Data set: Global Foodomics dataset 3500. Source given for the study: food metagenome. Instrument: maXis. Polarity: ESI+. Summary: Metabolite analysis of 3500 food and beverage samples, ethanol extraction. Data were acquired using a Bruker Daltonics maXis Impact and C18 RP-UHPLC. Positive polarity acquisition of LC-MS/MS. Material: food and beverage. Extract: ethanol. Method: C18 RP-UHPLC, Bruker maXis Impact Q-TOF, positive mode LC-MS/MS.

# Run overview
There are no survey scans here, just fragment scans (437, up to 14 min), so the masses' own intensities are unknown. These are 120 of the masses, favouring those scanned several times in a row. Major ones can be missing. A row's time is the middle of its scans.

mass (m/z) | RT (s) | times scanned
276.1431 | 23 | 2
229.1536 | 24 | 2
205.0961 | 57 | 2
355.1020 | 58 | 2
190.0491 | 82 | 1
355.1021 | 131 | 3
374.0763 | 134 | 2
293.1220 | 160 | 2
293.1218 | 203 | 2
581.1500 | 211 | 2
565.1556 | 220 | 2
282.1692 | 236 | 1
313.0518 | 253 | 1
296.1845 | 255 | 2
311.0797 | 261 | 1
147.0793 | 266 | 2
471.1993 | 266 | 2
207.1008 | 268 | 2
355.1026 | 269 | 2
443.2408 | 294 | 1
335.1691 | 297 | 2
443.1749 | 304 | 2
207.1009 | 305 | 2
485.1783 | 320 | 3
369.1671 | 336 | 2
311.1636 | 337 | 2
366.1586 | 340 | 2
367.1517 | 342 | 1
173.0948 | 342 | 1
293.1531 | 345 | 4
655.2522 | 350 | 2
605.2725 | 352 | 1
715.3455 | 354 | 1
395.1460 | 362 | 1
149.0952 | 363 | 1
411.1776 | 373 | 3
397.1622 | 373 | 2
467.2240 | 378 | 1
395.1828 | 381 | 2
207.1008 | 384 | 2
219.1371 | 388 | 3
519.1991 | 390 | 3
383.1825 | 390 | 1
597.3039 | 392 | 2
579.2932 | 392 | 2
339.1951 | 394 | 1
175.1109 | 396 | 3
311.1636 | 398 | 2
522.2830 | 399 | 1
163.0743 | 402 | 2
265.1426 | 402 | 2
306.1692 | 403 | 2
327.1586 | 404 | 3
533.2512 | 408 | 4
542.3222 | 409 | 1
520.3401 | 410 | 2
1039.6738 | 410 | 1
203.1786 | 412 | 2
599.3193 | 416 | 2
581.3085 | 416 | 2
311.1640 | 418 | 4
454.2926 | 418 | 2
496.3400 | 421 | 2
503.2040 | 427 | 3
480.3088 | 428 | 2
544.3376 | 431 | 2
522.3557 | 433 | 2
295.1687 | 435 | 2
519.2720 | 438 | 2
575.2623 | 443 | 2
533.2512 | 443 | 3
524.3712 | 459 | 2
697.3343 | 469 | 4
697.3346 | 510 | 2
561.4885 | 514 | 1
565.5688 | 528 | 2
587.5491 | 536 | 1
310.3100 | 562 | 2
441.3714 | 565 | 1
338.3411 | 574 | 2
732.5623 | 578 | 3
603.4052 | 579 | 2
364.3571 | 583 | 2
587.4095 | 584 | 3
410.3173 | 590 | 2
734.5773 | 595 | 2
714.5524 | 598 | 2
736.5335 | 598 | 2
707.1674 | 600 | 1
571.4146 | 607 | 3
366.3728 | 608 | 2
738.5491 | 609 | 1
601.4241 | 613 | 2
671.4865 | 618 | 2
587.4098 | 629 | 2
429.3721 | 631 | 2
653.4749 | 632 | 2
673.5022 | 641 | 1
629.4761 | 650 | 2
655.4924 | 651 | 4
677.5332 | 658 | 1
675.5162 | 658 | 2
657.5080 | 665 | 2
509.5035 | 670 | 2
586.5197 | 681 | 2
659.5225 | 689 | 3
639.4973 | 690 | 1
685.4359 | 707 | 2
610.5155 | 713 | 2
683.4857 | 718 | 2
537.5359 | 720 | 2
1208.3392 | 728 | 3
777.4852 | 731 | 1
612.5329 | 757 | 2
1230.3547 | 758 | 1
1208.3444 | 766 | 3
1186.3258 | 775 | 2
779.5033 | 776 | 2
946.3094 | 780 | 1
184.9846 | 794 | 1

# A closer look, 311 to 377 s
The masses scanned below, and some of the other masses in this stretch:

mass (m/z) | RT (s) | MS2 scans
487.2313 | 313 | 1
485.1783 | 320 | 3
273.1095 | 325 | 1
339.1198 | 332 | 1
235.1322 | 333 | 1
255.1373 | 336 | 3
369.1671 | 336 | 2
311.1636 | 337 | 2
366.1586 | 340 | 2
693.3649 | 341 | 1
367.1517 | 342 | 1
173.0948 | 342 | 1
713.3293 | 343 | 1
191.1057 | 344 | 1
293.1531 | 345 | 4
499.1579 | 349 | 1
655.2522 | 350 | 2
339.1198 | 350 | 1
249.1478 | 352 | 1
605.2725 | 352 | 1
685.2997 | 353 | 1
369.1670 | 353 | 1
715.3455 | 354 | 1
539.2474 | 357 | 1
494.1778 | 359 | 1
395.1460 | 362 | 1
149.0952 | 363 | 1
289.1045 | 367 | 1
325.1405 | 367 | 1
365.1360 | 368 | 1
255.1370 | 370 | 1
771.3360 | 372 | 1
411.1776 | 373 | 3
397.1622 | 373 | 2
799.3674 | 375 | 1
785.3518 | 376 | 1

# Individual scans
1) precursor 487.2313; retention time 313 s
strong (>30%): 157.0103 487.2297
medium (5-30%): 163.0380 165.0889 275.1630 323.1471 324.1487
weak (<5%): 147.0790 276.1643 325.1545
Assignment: Tentative formulas, best first: C27H35O8+, score 0.46.

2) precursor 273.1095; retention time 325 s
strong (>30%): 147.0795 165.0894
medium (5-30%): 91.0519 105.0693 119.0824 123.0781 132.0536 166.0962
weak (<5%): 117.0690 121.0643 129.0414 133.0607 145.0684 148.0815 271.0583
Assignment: Tentative formulas, best first: C11H17N2O6+, score 0.11.

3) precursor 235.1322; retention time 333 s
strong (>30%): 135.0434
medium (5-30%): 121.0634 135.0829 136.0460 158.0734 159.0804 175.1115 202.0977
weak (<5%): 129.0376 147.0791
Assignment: Ion C14H19O3+, likely [M+H]+ of C14H18O3; structure open. Confidence 0.97. Likely class: Organooxygen compounds.
Candidates for C14H18O3 [M+H]+, with the chance of each: 1-(4-methoxyphenyl)heptane-1,6-dione, COc1ccc(C(=O)CCCCC(C)=O)cc1, p=14% | something else, p=86%
Annotated peaks: 175.1115 = C12H15O+ (loss of C2H4O2) | 159.0804 = C11H11O+ (loss of C3H8O2) | 147.0791 = C10H11O+ (loss of C4H8O2) | 135.0434 = C8H7O2+ | 121.0634 = C8H9O+

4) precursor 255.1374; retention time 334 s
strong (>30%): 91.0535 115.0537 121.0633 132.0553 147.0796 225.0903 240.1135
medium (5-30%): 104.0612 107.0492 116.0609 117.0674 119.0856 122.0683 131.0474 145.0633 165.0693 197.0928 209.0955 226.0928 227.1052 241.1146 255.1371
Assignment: Composition C17H19O2+; not identified further. Confidence 1.00.
Annotated peaks: 255.1371 = C17H19O2+ (precursor) | 227.1052 = C15H15O2+ (loss of C2H4) | 225.0903 = C15H13O2+ (loss of C2H6) | 209.0955 = C15H13O+ (loss of C2H6O) | 197.0928 = C14H13O+ (loss of C3H6O) | 165.0693 = C13H9+ (loss of C4H10O2) | 147.0796 = C10H11O+ | 145.0633 = C10H9O+ | 131.0474 = C9H7O+ | 121.0633 = C8H9O+ | 119.0856 = C9H11+ | 117.0674 = C9H9+ | 115.0537 = C9H7+ | 107.0492 = C7H7O+ | 91.0535 = C7H7+

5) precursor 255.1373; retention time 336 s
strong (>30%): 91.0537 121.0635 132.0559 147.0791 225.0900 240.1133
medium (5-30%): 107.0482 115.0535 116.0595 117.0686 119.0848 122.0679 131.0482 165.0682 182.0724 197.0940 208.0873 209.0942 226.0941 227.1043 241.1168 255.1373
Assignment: Composition C17H19O2+; not identified further. Confidence 1.00.
Annotated peaks: 255.1373 = C17H19O2+ (precursor) | 227.1043 = C15H15O2+ (loss of C2H4) | 225.0900 = C15H13O2+ (loss of C2H6) | 209.0942 = C15H13O+ (loss of C2H6O) | 197.0940 = C14H13O+ (loss of C3H6O) | 165.0682 = C13H9+ (loss of C4H10O2) | 147.0791 = C10H11O+ | 131.0482 = C9H7O+ | 121.0635 = C8H9O+ | 119.0848 = C9H11+ | 117.0686 = C9H9+ | 115.0535 = C9H7+ | 107.0482 = C7H7O+ | 91.0537 = C7H7+

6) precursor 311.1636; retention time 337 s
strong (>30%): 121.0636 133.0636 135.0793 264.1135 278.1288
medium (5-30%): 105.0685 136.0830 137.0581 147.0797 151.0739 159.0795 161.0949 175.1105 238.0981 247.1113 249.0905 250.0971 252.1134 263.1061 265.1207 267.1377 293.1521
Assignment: Composition C20H23O3+; not identified further. Confidence 0.99.
Annotated peaks: 293.1521 = C20H21O2+ (loss of H2O) | 267.1377 = C18H19O2+ (loss of C2H4O) | 265.1207 = C18H17O2+ (loss of C2H6O) | 263.1061 = C18H15O2+ | 249.0905 = C17H13O2+ | 247.1113 = C18H15O+ | 175.1105 = C12H15O+ | 161.0949 = C11H13O+ | 159.0795 = C11H11O+ | 151.0739 = C9H11O2+ | 147.0797 = C10H11O+ | 137.0581 = C8H9O2+ | 135.0793 = C9H11O+ | 133.0636 = C9H9O+ | 121.0636 = C8H9O+ | 105.0685 = C8H9+

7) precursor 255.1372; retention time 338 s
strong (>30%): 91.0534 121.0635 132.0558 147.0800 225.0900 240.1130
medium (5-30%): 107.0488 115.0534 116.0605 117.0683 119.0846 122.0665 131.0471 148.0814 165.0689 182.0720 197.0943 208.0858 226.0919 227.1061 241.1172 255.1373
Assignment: Composition C17H19O2+; not identified further. Confidence 1.00.
Annotated peaks: 255.1373 = C17H19O2+ (precursor) | 227.1061 = C15H15O2+ (loss of C2H4) | 225.0900 = C15H13O2+ (loss of C2H6) | 197.0943 = C14H13O+ (loss of C3H6O) | 165.0689 = C13H9+ (loss of C4H10O2) | 147.0800 = C10H11O+ | 131.0471 = C9H7O+ | 121.0635 = C8H9O+ | 119.0846 = C9H11+ | 117.0683 = C9H9+ | 115.0534 = C9H7+ | 107.0488 = C7H7O+ | 91.0534 = C7H7+

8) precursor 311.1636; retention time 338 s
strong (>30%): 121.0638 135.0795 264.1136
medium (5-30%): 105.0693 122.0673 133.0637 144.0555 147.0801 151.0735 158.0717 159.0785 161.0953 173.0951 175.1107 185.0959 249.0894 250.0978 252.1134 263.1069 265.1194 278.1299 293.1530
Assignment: Composition C20H23O3+; not identified further. Confidence 0.99.
Annotated peaks: 293.1530 = C20H21O2+ (loss of H2O) | 263.1069 = C18H15O2+ | 249.0894 = C17H13O2+ | 185.0959 = C13H13O+ | 175.1107 = C12H15O+ | 173.0951 = C12H13O+ | 161.0953 = C11H13O+ | 159.0785 = C11H11O+ | 151.0735 = C9H11O2+ | 147.0801 = C10H11O+ | 135.0795 = C9H11O+ | 133.0637 = C9H9O+ | 121.0638 = C8H9O+ | 105.0693 = C8H9+

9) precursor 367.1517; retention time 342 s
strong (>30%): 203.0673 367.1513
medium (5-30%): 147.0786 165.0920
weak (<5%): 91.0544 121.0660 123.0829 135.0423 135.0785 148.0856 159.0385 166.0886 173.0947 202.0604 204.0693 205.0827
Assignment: Tentatively CC=Cc1ccc(OC(C)C(O)c2ccc(O)c(OC)c2)c(OC)c1 (C20H24O5, [M+Na]+). This scan alone may not settle the call. Confidence 0.53.
Candidates for C20H24O5 [M+Na]+, with the chance of each: CC=Cc1ccc(OC(C)C(O)c2ccc(O)c(OC)c2)c(OC)c1, p=53% | something else, p=47%
Annotated peaks: 367.1513 = C20H24NaO5+ (precursor) | 173.0947 = C12H13O+ | 91.0544 = C7H7+

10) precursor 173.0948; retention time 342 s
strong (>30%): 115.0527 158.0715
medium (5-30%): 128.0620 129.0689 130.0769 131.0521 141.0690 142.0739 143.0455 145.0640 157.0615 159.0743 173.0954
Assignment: Composition C12H13O+; not identified further. Confidence 0.92.
Annotated peaks: 173.0954 = C12H13O+ (precursor) | 145.0640 = C10H9O+ (loss of C2H4) | 141.0690 = C11H9+ (loss of CH4O) | 129.0689 = C10H9+ (loss of C2H4O) | 115.0527 = C9H7+ (loss of C3H6O)

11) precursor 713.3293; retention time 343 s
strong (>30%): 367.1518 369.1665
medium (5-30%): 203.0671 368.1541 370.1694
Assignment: Tentative formulas, best first: C42H49O10+, score 0.19.

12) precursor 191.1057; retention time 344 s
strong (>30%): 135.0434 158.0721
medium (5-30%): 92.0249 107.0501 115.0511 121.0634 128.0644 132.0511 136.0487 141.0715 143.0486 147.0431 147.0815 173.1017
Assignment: Ion C12H15O2+, likely [M+H]+ of C12H14O2; structure open. Confidence 0.82.
Annotated peaks: 147.0431 = C9H7O2+ (loss of C3H8) | 143.0486 = C10H7O+ | 135.0434 = C8H7O2+ (loss of C4H8) | 121.0634 = C8H9O+ (loss of C4H6O) | 107.0501 = C7H7O+ (loss of C5H8O)

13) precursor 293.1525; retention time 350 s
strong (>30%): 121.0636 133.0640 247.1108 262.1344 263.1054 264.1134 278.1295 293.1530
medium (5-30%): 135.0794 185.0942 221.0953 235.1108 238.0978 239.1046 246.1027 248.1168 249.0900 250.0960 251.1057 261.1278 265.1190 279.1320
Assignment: Tentative composition C20H21O2+. Confidence 0.79.
Annotated peaks: 293.1530 = C20H21O2+ (precursor) | 263.1054 = C18H15O2+ (loss of C2H6) | 261.1278 = C19H17O+ (loss of CH4O) | 251.1057 = C17H15O2+ (loss of C3H6) | 249.0900 = C17H13O2+ (loss of C3H8) | 247.1108 = C18H15O+ (loss of C2H6O) | 239.1046 = C16H15O2+ (loss of C4H6) | 235.1108 = C17H15O+ (loss of C3H6O) | 221.0953 = C16H13O+ (loss of C4H8O) | 185.0942 = C13H13O+ | 135.0794 = C9H11O+ | 133.0640 = C9H9O+ | 121.0636 = C8H9O+

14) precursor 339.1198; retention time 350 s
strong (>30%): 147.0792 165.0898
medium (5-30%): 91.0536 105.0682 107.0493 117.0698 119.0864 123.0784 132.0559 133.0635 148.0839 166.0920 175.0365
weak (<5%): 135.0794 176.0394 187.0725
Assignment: Tentative formulas, best first: C15H19N2O7+, score 0.15.

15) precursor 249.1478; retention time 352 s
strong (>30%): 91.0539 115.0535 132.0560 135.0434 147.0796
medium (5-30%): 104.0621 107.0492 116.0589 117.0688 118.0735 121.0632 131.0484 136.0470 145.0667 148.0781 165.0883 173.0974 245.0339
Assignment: Ion C15H21O3+, likely [M+H]+ of C15H20O3; structure open. Confidence 0.94.
Candidates for C15H20O3 [M+H]+, with the chance of each: 3-(4-methoxyphenyl)prop-2-enyl 3-methylbutanoate, COc1ccc(C=CCOC(=O)CC(C)C)cc1, p=14% | something else, p=86%
Annotated peaks: 165.0883 = C10H13O2+ (loss of C5H8O) | 147.0796 = C10H11O+ | 135.0434 = C8H7O2+ | 131.0484 = C9H7O+ | 121.0632 = C8H9O+ | 117.0688 = C9H9+ | 115.0535 = C9H7+ | 107.0492 = C7H7O+ | 91.0539 = C7H7+

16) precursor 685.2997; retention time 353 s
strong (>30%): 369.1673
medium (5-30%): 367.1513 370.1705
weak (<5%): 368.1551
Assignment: Tentative formulas, best first: C40H45O10+, score 0.17.

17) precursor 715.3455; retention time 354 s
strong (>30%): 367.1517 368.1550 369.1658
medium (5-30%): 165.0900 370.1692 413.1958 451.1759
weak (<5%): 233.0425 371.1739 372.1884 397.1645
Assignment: Tentative composition C40H52NaO10+. This scan alone may not settle the call. Confidence 0.74.
Annotated peaks: 451.1759 = C26H27O7+ | 413.1958 = C24H29O6+ | 397.1645 = C23H25O6+ | 165.0900 = C10H13O2+

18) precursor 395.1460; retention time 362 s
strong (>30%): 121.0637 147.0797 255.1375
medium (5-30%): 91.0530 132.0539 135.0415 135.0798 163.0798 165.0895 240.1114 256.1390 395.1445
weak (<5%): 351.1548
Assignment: Tentative formulas, best first: C21H24NaO6+, score 0.37.

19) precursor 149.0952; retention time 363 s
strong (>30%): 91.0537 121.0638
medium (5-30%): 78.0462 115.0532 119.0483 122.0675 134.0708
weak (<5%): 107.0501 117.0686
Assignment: Composition C10H13O+; not identified further. Confidence 0.96.
Candidates for C10H12O [M+H]+, with the chance of each: Anethole, CC=Cc1ccc(OC)cc1, p=21% | something else, p=79%
Annotated peaks: 121.0638 = C8H9O+ (loss of C2H4) | 119.0483 = C8H7O+ (loss of C2H6) | 117.0686 = C9H9+ (loss of CH4O) | 115.0532 = C9H7+ | 107.0501 = C7H7O+ (loss of C3H6) | 91.0537 = C7H7+ (loss of C3H6O)

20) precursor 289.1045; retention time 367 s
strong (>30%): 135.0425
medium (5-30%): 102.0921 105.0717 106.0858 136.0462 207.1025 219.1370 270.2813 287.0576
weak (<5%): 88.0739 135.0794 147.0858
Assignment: By mass alone: 106.0858 C4H12NO2+, 102.0921 C5H12NO+.

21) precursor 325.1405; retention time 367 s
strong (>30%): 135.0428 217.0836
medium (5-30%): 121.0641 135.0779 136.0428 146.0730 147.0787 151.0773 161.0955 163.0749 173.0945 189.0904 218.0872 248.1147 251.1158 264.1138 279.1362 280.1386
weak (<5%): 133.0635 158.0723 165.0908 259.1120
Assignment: Tentative composition C20H21O4+. Confidence 0.77.
Annotated peaks: 279.1362 = C19H19O2+ (loss of CH2O2) | 259.1120 = C19H15O+ | 217.0836 = C13H13O3+ | 189.0904 = C12H13O2+ | 173.0945 = C12H13O+ | 165.0908 = C10H13O2+ | 163.0749 = C10H11O2+ | 161.0955 = C11H13O+ | 147.0787 = C10H11O+ | 135.0779 = C9H11O+ | 135.0428 = C8H7O2+ | 133.0635 = C9H9O+ | 121.0641 = C8H9O+

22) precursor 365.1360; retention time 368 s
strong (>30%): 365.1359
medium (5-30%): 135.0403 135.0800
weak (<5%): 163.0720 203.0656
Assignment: Tentative composition C20H22NaO5+. Confidence 0.84.
Candidates for C20H22O5 [M+Na]+, with the chance of each: COc1ccc(CCOC(=O)C=Cc2ccc(OC)c(OC)c2)cc1, p=23% | COc1ccc(CCOC(=O)C=Cc2cc(OC)ccc2OC)cc1, p=3% | something else, p=74%
Annotated peaks: 365.1359 = C20H22NaO5+ (precursor) | 203.0656 = C10H12NaO3+ | 163.0720 = C8H12NaO2+ | 135.0800 = C9H11O+ | 135.0403 = C6H8NaO2+

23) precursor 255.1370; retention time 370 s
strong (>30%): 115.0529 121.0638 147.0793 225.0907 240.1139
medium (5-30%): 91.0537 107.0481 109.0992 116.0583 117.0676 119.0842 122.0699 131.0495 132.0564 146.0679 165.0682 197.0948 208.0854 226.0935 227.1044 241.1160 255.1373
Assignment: Composition C17H19O2+; not identified further. Confidence 1.00.
Annotated peaks: 255.1373 = C17H19O2+ (precursor) | 227.1044 = C15H15O2+ (loss of C2H4) | 225.0907 = C15H13O2+ (loss of C2H6) | 197.0948 = C14H13O+ (loss of C3H6O) | 165.0682 = C13H9+ (loss of C4H10O2) | 147.0793 = C10H11O+ | 131.0495 = C9H7O+ | 121.0638 = C8H9O+ | 119.0842 = C9H11+ | 117.0676 = C9H9+ | 115.0529 = C9H7+ | 109.0992 = C8H13+ | 107.0481 = C7H7O+ | 91.0537 = C7H7+

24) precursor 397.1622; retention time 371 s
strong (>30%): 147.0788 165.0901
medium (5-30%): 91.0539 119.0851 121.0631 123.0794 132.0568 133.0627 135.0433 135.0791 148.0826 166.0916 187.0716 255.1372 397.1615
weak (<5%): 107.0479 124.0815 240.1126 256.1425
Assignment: Likely C=CCc1cc(OC)c(OC(C)C(O)c2ccc(O)c(OC)c2)c(OC)c1 (C21H26O6, [M+Na]+). This scan alone may not settle the call. Confidence 0.72.
Candidates for C21H26O6 [M+Na]+, with the chance of each: C=CCc1cc(OC)c(OC(C)C(O)c2ccc(O)c(OC)c2)c(OC)c1, p=72% | something else, p=28%
Annotated peaks: 397.1615 = C21H26NaO6+ (precursor) | 255.1372 = C17H19O2+ | 187.0716 = C10H12NaO2+ | 165.0901 = C10H13O2+ | 147.0788 = C10H11O+ | 135.0791 = C9H11O+ | 135.0433 = C8H7O2+ | 123.0794 = C8H11O+ | 119.0851 = C9H11+ | 107.0479 = C7H7O+ hydroxybenzyl | 91.0539 = C7H7+ benzyl/tropylium

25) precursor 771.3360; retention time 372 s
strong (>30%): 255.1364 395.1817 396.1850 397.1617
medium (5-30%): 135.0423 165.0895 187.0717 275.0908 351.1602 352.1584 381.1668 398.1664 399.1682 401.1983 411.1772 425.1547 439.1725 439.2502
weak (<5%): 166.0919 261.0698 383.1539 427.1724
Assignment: Elutes with scan 24, and the two masses fit one molecule, C21H26O6, as [M+Na]+ there and [2M+Na]+ here. So this ion is probably C42H52NaO12+.
Annotated peaks: 439.2502 = C20H39O10+ | 401.1983 = C16H33O11+ | 383.1539 = C15H27O11+ | 275.0908 = C15H15O5+ | 187.0717 = C10H12NaO2+ | 165.0895 = C10H13O2+

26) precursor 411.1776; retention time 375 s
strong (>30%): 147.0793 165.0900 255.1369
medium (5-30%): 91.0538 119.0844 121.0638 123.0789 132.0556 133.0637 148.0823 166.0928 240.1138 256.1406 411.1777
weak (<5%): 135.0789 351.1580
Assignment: Unassigned.

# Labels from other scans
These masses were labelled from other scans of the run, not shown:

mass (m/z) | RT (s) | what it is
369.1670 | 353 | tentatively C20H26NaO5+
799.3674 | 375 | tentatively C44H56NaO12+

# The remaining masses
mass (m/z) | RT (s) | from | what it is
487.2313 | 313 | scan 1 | not assigned
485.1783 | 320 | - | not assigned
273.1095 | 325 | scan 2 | not assigned
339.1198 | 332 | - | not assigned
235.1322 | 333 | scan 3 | probably C14H18O3 [M+H]+
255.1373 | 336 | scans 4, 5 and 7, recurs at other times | C17H19O2+ (perhaps background, or a peak's tail)
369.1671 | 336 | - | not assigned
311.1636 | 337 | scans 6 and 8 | C20H23O3+
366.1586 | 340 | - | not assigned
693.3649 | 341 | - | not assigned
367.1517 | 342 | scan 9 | tentatively CC=Cc1ccc(OC(C)C(O)c2ccc(O)c(OC)c2)c(OC)c1, C20H24O5 [M+Na]+
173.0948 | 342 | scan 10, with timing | probably [M+H-H2O]+ of the molecule that gives 191.1057 (C12H14O2)
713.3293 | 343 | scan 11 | not assigned
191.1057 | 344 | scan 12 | probably C12H14O2 [M+H]+
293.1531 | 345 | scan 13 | tentatively C20H21O2+
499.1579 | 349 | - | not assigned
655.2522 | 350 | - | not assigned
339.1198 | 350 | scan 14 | not assigned
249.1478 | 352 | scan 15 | probably C15H20O3 [M+H]+
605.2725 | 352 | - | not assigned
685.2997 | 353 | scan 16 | not assigned
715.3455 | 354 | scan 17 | tentatively C40H52NaO10+
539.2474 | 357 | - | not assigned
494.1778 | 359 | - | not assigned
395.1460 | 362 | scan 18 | not assigned
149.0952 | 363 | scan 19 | C10H13O+
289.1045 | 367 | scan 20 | not assigned
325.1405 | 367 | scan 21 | tentatively C20H21O4+
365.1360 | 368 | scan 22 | tentatively C20H22NaO5+
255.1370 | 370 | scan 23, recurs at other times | C17H19O2+ (perhaps background, or a peak's tail)
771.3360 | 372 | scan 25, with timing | probably [2M+Na]+ of the molecule that gives 397.1622 (C21H26O6)
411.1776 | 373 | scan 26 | not assigned
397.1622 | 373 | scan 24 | likely C=CCc1cc(OC)c(OC(C)C(O)c2ccc(O)c(OC)c2)c(OC)c1, C21H26O6 [M+Na]+
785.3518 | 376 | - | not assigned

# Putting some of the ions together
- At 344 s, 2 masses probably come from one molecule, C12H14O2: 191.1057 [M+H]+ and 173.0948 [M+H-H2O]+.
- At 373 s, 2 masses probably come from one molecule, likely C=CCc1cc(OC)c(OC(C)C(O)c2ccc(O)c(OC)c2)c(OC)c1 (C21H26O6): 397.1622 [M+Na]+ and 771.3360 [2M+Na]+.